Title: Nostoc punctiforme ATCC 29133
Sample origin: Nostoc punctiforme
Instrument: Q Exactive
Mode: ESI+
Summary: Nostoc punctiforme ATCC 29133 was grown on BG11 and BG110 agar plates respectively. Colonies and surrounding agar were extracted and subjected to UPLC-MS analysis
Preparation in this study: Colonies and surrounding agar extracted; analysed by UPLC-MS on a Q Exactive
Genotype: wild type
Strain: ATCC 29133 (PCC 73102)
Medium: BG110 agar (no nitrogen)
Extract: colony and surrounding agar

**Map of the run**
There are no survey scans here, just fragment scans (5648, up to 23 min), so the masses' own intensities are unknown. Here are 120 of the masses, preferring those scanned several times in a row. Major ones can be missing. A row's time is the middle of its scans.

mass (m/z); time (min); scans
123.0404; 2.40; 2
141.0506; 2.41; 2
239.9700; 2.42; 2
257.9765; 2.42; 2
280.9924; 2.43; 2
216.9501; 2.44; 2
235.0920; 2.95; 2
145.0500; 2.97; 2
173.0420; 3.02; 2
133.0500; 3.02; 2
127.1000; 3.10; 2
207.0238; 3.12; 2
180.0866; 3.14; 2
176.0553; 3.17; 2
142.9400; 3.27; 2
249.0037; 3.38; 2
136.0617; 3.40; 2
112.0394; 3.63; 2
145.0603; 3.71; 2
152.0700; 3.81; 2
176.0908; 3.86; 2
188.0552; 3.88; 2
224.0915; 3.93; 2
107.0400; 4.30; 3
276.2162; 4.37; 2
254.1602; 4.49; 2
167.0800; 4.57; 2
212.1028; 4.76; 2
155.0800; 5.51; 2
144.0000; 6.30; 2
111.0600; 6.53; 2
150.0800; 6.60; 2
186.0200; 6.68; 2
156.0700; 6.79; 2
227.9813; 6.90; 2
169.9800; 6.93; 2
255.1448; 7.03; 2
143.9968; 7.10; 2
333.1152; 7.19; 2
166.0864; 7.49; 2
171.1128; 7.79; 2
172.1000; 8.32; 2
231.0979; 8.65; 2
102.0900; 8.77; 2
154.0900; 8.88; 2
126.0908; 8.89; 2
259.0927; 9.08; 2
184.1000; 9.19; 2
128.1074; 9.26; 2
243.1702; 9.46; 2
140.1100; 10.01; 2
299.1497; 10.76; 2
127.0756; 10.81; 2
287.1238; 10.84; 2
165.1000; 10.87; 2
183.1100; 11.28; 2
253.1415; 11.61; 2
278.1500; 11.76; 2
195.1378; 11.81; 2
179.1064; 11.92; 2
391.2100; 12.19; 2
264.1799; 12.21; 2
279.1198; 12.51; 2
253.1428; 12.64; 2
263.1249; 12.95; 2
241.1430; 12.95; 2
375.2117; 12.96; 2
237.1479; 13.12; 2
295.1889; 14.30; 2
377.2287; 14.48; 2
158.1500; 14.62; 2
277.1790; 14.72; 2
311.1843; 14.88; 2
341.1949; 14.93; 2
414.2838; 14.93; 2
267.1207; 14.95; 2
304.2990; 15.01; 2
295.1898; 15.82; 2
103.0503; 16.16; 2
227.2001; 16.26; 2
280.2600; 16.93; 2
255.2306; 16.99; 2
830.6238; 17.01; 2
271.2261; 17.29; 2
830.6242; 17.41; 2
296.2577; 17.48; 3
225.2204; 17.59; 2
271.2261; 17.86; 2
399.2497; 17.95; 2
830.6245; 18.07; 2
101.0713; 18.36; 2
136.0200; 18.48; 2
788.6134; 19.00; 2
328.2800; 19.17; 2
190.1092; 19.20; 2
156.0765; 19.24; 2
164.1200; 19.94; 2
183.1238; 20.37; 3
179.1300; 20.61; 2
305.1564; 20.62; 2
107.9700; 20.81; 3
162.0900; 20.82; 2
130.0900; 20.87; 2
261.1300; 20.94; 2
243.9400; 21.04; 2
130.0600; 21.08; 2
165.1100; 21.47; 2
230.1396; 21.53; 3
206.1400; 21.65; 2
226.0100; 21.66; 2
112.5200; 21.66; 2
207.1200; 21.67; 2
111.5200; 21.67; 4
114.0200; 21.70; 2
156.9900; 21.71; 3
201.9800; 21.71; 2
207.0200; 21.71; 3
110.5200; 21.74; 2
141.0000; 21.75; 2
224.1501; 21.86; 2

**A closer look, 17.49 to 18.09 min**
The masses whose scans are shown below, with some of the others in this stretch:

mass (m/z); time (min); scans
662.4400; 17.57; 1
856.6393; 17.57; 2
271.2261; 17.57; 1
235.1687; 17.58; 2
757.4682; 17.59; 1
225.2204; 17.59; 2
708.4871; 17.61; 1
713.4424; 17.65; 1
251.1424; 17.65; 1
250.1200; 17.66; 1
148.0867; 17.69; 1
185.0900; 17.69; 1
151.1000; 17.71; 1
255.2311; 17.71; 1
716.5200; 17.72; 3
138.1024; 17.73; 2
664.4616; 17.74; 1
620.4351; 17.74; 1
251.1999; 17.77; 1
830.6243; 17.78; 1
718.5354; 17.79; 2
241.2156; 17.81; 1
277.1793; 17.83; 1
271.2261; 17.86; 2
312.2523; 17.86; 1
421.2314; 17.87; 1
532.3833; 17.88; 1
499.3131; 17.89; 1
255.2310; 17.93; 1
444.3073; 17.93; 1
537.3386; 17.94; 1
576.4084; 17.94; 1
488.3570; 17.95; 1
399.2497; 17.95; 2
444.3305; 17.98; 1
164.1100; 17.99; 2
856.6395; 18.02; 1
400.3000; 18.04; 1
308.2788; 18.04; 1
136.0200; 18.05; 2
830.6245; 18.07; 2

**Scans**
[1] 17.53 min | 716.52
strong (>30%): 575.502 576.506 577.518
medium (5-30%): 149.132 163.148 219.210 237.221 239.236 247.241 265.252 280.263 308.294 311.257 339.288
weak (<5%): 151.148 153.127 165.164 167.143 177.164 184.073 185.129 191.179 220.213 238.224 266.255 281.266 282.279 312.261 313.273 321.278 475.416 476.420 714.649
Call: Level 3: PE 34:2 | C39H74NO8P | [M+H]+.
Peak formulas, by exact mass:
- 575.502: C37H67O4+
- 163.148: C12H19+
- 151.148: C11H19+
- 149.132: C11H17+

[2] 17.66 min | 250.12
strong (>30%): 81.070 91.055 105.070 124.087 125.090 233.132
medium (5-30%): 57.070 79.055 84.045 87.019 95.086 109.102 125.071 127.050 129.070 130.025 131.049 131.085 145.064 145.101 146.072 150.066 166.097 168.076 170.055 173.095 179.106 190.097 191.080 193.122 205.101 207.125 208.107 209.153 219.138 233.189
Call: Small ions: 168.076 C7H10N3O2+, 131.085 C10H11+, 129.070 C10H9+, 127.050 C5H7N2O2+, 124.087 C6H10N3+, 109.102 C8H13+, 105.070 C8H9+, 95.086 C7H11+, 91.055 C7H7+, 84.045 C4H6NO+, 81.070 C6H9+, 79.055 C6H7+, 57.070 C4H9+. Often a marker: 91.055 (benzyl or tropylium); isomers are possible. Formula: undetermined. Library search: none.

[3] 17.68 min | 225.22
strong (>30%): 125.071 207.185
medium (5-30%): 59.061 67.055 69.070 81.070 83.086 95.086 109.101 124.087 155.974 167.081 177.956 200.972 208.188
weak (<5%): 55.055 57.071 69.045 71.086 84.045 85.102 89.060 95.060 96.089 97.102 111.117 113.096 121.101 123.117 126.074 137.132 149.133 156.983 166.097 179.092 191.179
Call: Small ions: 109.101 C8H13+, 95.086 C7H11+, 83.086 C6H11+, 81.070 C6H9+, 69.070 C5H9+, 67.055 C5H7+. Formula: undetermined. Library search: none.

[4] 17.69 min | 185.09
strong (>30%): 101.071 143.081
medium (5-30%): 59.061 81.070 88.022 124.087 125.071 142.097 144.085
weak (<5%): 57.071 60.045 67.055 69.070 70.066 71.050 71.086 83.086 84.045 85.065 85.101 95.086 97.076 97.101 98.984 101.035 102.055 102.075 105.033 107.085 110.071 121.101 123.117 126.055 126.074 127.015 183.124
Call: Small ions: 143.081 C6H11N2O2+, 101.071 C4H9N2O+, 59.061 C2H7N2+. Formula: undetermined. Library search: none.

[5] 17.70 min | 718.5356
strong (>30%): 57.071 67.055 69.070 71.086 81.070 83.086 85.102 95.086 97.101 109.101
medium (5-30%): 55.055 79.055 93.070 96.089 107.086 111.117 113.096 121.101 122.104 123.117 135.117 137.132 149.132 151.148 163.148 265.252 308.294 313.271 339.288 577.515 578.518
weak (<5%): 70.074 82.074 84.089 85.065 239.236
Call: Lipid PE 34:1 (C39H76NO8P, [M+H]+), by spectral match. Sum composition; the individual chains are not resolved. Class: phosphatidylethanolamine.
Peak formulas, by exact mass:
- 163.148: C12H19+
- 151.148: C11H19+
- 149.132: C11H17+
- 137.132: C10H17+
- 135.117: C10H15+
- 123.117: C9H15+
- 121.101: C9H13+
- 113.096: C7H13O+
- 111.117: C8H15+
- 109.101: C8H13+
- 107.086: C8H11+
- 97.101: C7H13+
- 95.086: C7H11+
- 93.070: C7H9+
- 85.102: C6H13+
- 85.065: C5H9O+
- 83.086: C6H11+
- 81.070: C6H9+
- 79.055: C6H7+
- 71.086: C5H11+
- 69.070: C5H9+
- 67.055: C5H7+
- 57.071: C4H9+
- 55.055: C4H7+

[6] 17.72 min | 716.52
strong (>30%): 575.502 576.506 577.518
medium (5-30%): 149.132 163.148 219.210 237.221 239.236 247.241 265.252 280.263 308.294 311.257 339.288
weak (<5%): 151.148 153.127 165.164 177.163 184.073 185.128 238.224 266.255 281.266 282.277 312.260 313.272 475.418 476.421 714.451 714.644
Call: Fragments are those of a phosphatidylethanolamine. Mass fits PE 34:2, C39H74NO8P, as [M+H]+.
Peak formulas, by exact mass:
- 575.502: C37H67O4+
- 163.148: C12H19+
- 149.132: C11H17+

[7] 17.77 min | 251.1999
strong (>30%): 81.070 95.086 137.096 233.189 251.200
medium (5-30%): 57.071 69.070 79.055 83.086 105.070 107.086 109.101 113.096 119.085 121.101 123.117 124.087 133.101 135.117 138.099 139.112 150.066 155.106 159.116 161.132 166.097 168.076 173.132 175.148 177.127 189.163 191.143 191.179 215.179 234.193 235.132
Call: Small ions: 161.132 C12H17+, 135.117 C10H15+, 133.101 C10H13+, 123.117 C9H15+, 121.101 C9H13+, 119.085 C9H11+, 113.096 C7H13O+, 109.101 C8H13+, 107.086 C8H11+, 105.070 C8H9+, 95.086 C7H11+, 83.086 C6H11+, 81.070 C6H9+, 79.055 C6H7+, 69.070 C5H9+, 57.071 C4H9+. Formula: undetermined. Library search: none.

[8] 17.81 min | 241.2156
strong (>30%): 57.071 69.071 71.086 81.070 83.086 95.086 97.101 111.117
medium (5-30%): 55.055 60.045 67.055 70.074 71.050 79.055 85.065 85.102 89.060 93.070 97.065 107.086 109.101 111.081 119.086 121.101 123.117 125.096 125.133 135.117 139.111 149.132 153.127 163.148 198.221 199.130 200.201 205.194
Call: Small ions: 125.133 C9H17+, 125.096 C8H13O+, 123.117 C9H15+, 111.117 C8H15+, 111.081 C7H11O+, 109.101 C8H13+, 97.101 C7H13+, 97.065 C6H9O+, 95.086 C7H11+, 89.060 C4H9O2+, 85.102 C6H13+, 85.065 C5H9O+, 83.086 C6H11+, 81.070 C6H9+, 71.086 C5H11+, 71.050 C4H7O+, 69.071 C5H9+, 67.055 C5H7+, 57.071 C4H9+, 55.055 C4H7+. Often a marker: 89.060 (polyethylene glycol unit); isomers are possible. Formula: undetermined. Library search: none.

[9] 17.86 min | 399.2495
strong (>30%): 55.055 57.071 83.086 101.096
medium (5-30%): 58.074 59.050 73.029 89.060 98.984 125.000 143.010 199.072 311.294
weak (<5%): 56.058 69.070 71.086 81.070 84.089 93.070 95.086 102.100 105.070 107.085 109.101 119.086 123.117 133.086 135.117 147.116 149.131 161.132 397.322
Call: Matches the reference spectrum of Tri(butoxyethyl)phosphate. Formula C18H39O7P, ion [M+H]+, structure CCCCOCCOP(=O)(OCCOCCCC)OCCOCCCC. (Organic acids and derivatives > Organic phosphoric acids and derivatives).
Peak formulas, by exact mass:
- 199.072: C6H16O5P+
- 143.010: C2H8O5P+
- 125.000: C2H6O4P+
- 101.096: C6H13O+ (*CCOCCCC)
- 98.984: H4O4P+
- 89.060: C4H9O2+
- 83.086: C6H11+
- 59.050: C3H7O+
- 57.071: C4H9+ (*CCCC)
- 55.055: C4H7+

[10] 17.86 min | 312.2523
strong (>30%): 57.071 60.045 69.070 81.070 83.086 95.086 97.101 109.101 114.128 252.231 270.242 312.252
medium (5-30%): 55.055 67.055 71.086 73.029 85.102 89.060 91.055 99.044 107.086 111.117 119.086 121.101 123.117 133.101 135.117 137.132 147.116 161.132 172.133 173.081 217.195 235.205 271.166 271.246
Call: Small ions: 137.132 C10H17+, 135.117 C10H15+, 123.117 C9H15+, 121.101 C9H13+, 114.128 C7H16N+, 111.117 C8H15+, 109.101 C8H13+, 107.086 C8H11+, 99.044 C5H7O2+, 97.101 C7H13+, 95.086 C7H11+, 91.055 C7H7+, 89.060 C4H9O2+, 85.102 C6H13+, 83.086 C6H11+, 81.070 C6H9+, 73.029 C3H5O2+, 71.086 C5H11+, 69.070 C5H9+, 67.055 C5H7+, 60.045 C2H6NO+, 57.071 C4H9+, 55.055 C4H7+. Often a marker: 91.055 (benzyl or tropylium); isomers are possible. Formula: undetermined. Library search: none.

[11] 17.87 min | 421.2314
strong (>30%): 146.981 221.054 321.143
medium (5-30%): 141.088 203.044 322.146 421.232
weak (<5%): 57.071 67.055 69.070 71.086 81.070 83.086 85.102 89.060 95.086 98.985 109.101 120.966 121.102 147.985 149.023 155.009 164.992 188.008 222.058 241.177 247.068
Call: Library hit: Tri(butoxyethyl)phosphate; C18H39O7P; [M+Na]+; CCCCOCCOP(=O)(OCCOCCCC)OCCOCCCC. Belongs to Organic acids and derivatives > Organic phosphoric acids and derivatives.
Peak formulas, by exact mass:
- 421.232: precursor
- 203.044: C6H13NaO4P+
- 146.981: C2H5NaO4P+
- 141.088: C6H14NaO2+

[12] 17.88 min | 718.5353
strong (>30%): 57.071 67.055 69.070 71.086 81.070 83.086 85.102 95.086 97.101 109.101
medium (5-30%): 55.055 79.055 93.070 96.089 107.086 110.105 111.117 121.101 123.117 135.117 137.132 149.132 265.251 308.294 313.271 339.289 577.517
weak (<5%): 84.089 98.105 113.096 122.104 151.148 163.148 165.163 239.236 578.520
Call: C39H76NO8P, seen as [M+H]+: PE 34:1. Belongs to phosphatidylethanolamine.
Peak formulas, by exact mass:
- 339.289: C21H39O3+
- 163.148: C12H19+
- 151.148: C11H19+
- 149.132: C11H17+
- 137.132: C10H17+
- 135.117: C10H15+
- 123.117: C9H15+
- 121.101: C9H13+
- 113.096: C7H13O+
- 111.117: C8H15+
- 109.101: C8H13+
- 107.086: C8H11+
- 97.101: C7H13+
- 95.086: C7H11+
- 93.070: C7H9+
- 85.102: C6H13+
- 83.086: C6H11+
- 81.070: C6H9+
- 79.055: C6H7+
- 71.086: C5H11+
- 69.070: C5H9+
- 67.055: C5H7+
- 57.071: C4H9+
- 55.055: C4H7+

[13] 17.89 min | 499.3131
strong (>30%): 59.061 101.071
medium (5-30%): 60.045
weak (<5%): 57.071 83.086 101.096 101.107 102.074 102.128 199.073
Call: Small ions: 101.071 C4H9N2O+, 60.045 C2H6NO+, 59.061 C2H7N2+. Formula: undetermined. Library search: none.

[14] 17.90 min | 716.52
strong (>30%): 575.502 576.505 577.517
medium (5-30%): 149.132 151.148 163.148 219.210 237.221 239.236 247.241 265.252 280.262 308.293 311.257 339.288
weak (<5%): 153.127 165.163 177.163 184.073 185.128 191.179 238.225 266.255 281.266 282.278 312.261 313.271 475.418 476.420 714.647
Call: Fragments are those of a phosphatidylethanolamine. Mass fits PE 34:2, C39H74NO8P, as [M+H]+.
Peak formulas, by exact mass:
- 163.148: C12H19+
- 151.148: C11H19+
- 149.132: C11H17+

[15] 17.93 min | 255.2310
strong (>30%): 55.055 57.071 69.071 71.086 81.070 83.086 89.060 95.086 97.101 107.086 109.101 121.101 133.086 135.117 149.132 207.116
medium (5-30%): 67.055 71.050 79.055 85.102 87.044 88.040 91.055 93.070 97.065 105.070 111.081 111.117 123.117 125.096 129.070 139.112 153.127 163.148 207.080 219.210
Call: Small ions: 139.112 C9H15O+, 123.117 C9H15+, 111.117 C8H15+, 111.081 C7H11O+, 109.101 C8H13+, 97.101 C7H13+, 97.065 C6H9O+, 95.086 C7H11+, 89.060 C4H9O2+, 87.044 C4H7O2+, 85.102 C6H13+, 83.086 C6H11+, 81.070 C6H9+, 71.086 C5H11+, 71.050 C4H7O+, 69.071 C5H9+, 67.055 C5H7+, 57.071 C4H9+, 55.055 C4H7+. Often a marker: 89.060 (polyethylene glycol unit); isomers are possible. Formula: undetermined. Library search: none.

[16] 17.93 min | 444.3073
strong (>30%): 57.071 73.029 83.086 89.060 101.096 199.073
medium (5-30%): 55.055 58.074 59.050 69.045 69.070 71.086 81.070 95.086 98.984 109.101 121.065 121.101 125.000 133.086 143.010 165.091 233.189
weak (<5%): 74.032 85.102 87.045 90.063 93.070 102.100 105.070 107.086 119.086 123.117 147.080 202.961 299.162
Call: Small ions: 121.101 C9H13+, 109.101 C8H13+, 101.096 C6H13O+, 95.086 C7H11+, 89.060 C4H9O2+, 83.086 C6H11+, 81.070 C6H9+, 73.029 C3H5O2+, 71.086 C5H11+, 69.070 C5H9+, 69.045 C3H5N2+, 59.050 C3H7O+, 57.071 C4H9+, 55.055 C4H7+. Often a marker: 89.060 (polyethylene glycol unit); isomers are possible. Formula: undetermined. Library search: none.

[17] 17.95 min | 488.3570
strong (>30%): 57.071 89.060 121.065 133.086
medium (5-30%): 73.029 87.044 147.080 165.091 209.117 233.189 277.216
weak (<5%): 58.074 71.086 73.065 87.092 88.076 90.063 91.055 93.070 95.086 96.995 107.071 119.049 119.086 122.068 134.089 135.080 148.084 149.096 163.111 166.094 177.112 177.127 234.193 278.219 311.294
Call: Small ions: 121.065 C8H9O+, 89.060 C4H9O2+, 87.044 C4H7O2+, 73.029 C3H5O2+, 57.071 C4H9+. Often a marker: 89.060 (polyethylene glycol unit); isomers are possible. Formula: undetermined. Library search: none.

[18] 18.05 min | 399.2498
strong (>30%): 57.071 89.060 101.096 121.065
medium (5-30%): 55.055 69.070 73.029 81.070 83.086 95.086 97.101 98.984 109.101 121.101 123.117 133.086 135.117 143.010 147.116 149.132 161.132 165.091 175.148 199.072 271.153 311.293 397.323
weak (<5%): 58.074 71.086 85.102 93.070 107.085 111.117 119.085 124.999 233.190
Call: Small ions: 161.132 C12H17+, 135.117 C10H15+, 123.117 C9H15+, 121.101 C9H13+, 109.101 C8H13+, 101.096 C6H13O+, 97.101 C7H13+, 95.086 C7H11+, 89.060 C4H9O2+, 83.086 C6H11+, 81.070 C6H9+, 73.029 C3H5O2+, 69.070 C5H9+, 57.071 C4H9+, 55.055 C4H7+. Often a marker: 89.060 (polyethylene glycol unit); isomers are possible. Formula: undetermined. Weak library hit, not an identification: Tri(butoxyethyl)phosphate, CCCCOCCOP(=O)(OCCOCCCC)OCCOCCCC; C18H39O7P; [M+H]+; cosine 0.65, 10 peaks.

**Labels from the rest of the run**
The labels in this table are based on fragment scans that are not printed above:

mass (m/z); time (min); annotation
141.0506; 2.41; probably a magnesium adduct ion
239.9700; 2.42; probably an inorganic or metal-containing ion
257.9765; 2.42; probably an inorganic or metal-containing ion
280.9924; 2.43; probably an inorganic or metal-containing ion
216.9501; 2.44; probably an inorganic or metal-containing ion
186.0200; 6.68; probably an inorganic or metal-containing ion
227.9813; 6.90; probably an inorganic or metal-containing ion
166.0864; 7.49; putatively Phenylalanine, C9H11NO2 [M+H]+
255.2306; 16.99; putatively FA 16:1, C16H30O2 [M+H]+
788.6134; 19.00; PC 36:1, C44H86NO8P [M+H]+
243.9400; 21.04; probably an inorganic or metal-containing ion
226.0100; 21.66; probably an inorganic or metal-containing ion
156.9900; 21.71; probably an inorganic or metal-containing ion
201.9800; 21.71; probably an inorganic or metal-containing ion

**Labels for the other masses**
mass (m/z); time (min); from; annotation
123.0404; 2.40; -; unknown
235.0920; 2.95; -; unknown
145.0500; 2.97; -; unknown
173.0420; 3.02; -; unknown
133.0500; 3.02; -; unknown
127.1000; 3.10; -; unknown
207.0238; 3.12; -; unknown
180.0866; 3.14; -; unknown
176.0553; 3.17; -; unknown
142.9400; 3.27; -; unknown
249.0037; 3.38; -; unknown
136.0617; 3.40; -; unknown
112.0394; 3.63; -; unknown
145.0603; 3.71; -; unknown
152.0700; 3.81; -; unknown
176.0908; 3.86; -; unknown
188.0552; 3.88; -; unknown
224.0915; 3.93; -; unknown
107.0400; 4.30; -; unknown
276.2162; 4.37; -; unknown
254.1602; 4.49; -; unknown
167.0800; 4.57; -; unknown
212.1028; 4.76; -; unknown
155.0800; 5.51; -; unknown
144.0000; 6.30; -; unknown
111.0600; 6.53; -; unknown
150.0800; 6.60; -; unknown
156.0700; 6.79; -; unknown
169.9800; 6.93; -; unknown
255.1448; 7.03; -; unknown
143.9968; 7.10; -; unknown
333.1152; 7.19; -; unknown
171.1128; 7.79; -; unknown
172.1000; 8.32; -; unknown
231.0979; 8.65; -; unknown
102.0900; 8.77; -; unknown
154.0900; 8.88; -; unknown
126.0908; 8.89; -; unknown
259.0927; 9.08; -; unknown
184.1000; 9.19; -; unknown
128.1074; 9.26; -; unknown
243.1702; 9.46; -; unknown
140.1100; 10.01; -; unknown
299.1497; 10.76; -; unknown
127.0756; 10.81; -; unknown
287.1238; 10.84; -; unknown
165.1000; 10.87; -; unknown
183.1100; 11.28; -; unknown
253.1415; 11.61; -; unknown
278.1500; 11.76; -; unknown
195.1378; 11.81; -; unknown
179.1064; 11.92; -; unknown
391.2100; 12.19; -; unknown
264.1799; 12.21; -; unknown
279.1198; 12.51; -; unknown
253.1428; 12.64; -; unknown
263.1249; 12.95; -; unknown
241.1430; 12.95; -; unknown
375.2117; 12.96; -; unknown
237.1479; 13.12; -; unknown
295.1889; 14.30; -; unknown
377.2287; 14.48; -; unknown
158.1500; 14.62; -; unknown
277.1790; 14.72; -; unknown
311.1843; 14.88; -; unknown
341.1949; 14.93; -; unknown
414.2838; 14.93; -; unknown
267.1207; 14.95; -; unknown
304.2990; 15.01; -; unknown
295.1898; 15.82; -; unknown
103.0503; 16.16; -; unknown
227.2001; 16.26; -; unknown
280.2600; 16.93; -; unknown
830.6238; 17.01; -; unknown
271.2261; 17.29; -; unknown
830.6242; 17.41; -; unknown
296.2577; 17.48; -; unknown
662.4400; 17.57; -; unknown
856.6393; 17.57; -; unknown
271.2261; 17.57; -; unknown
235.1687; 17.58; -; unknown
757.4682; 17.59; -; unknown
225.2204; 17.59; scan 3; unknown
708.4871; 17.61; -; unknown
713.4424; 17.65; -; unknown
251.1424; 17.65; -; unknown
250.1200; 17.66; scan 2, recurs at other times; unknown (perhaps background, or a peak's tail)
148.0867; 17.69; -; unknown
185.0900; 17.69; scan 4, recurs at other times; unknown (perhaps background, or a peak's tail)
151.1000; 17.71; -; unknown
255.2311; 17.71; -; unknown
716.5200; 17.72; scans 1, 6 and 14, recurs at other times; PE 34:2, C39H74NO8P [M+H]+ (perhaps background, or a peak's tail)
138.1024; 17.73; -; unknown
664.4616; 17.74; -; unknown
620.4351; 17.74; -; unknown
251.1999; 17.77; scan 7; unknown
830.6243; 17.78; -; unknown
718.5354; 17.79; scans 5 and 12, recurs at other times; putatively PE 34:1, C39H76NO8P [M+H]+ (perhaps background, or a peak's tail)
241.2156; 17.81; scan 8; unknown
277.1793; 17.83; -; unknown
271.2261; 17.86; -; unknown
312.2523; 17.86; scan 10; unknown
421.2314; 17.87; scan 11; putatively Tri(butoxyethyl)phosphate, C18H39O7P [M+Na]+, usually a lab contaminant
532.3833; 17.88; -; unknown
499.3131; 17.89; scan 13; unknown
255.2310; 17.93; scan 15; unknown
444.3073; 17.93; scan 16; unknown
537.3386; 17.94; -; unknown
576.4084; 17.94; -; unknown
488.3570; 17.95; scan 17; unknown
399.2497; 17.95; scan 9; putatively Tri(butoxyethyl)phosphate, C18H39O7P [M+H]+, usually a lab contaminant
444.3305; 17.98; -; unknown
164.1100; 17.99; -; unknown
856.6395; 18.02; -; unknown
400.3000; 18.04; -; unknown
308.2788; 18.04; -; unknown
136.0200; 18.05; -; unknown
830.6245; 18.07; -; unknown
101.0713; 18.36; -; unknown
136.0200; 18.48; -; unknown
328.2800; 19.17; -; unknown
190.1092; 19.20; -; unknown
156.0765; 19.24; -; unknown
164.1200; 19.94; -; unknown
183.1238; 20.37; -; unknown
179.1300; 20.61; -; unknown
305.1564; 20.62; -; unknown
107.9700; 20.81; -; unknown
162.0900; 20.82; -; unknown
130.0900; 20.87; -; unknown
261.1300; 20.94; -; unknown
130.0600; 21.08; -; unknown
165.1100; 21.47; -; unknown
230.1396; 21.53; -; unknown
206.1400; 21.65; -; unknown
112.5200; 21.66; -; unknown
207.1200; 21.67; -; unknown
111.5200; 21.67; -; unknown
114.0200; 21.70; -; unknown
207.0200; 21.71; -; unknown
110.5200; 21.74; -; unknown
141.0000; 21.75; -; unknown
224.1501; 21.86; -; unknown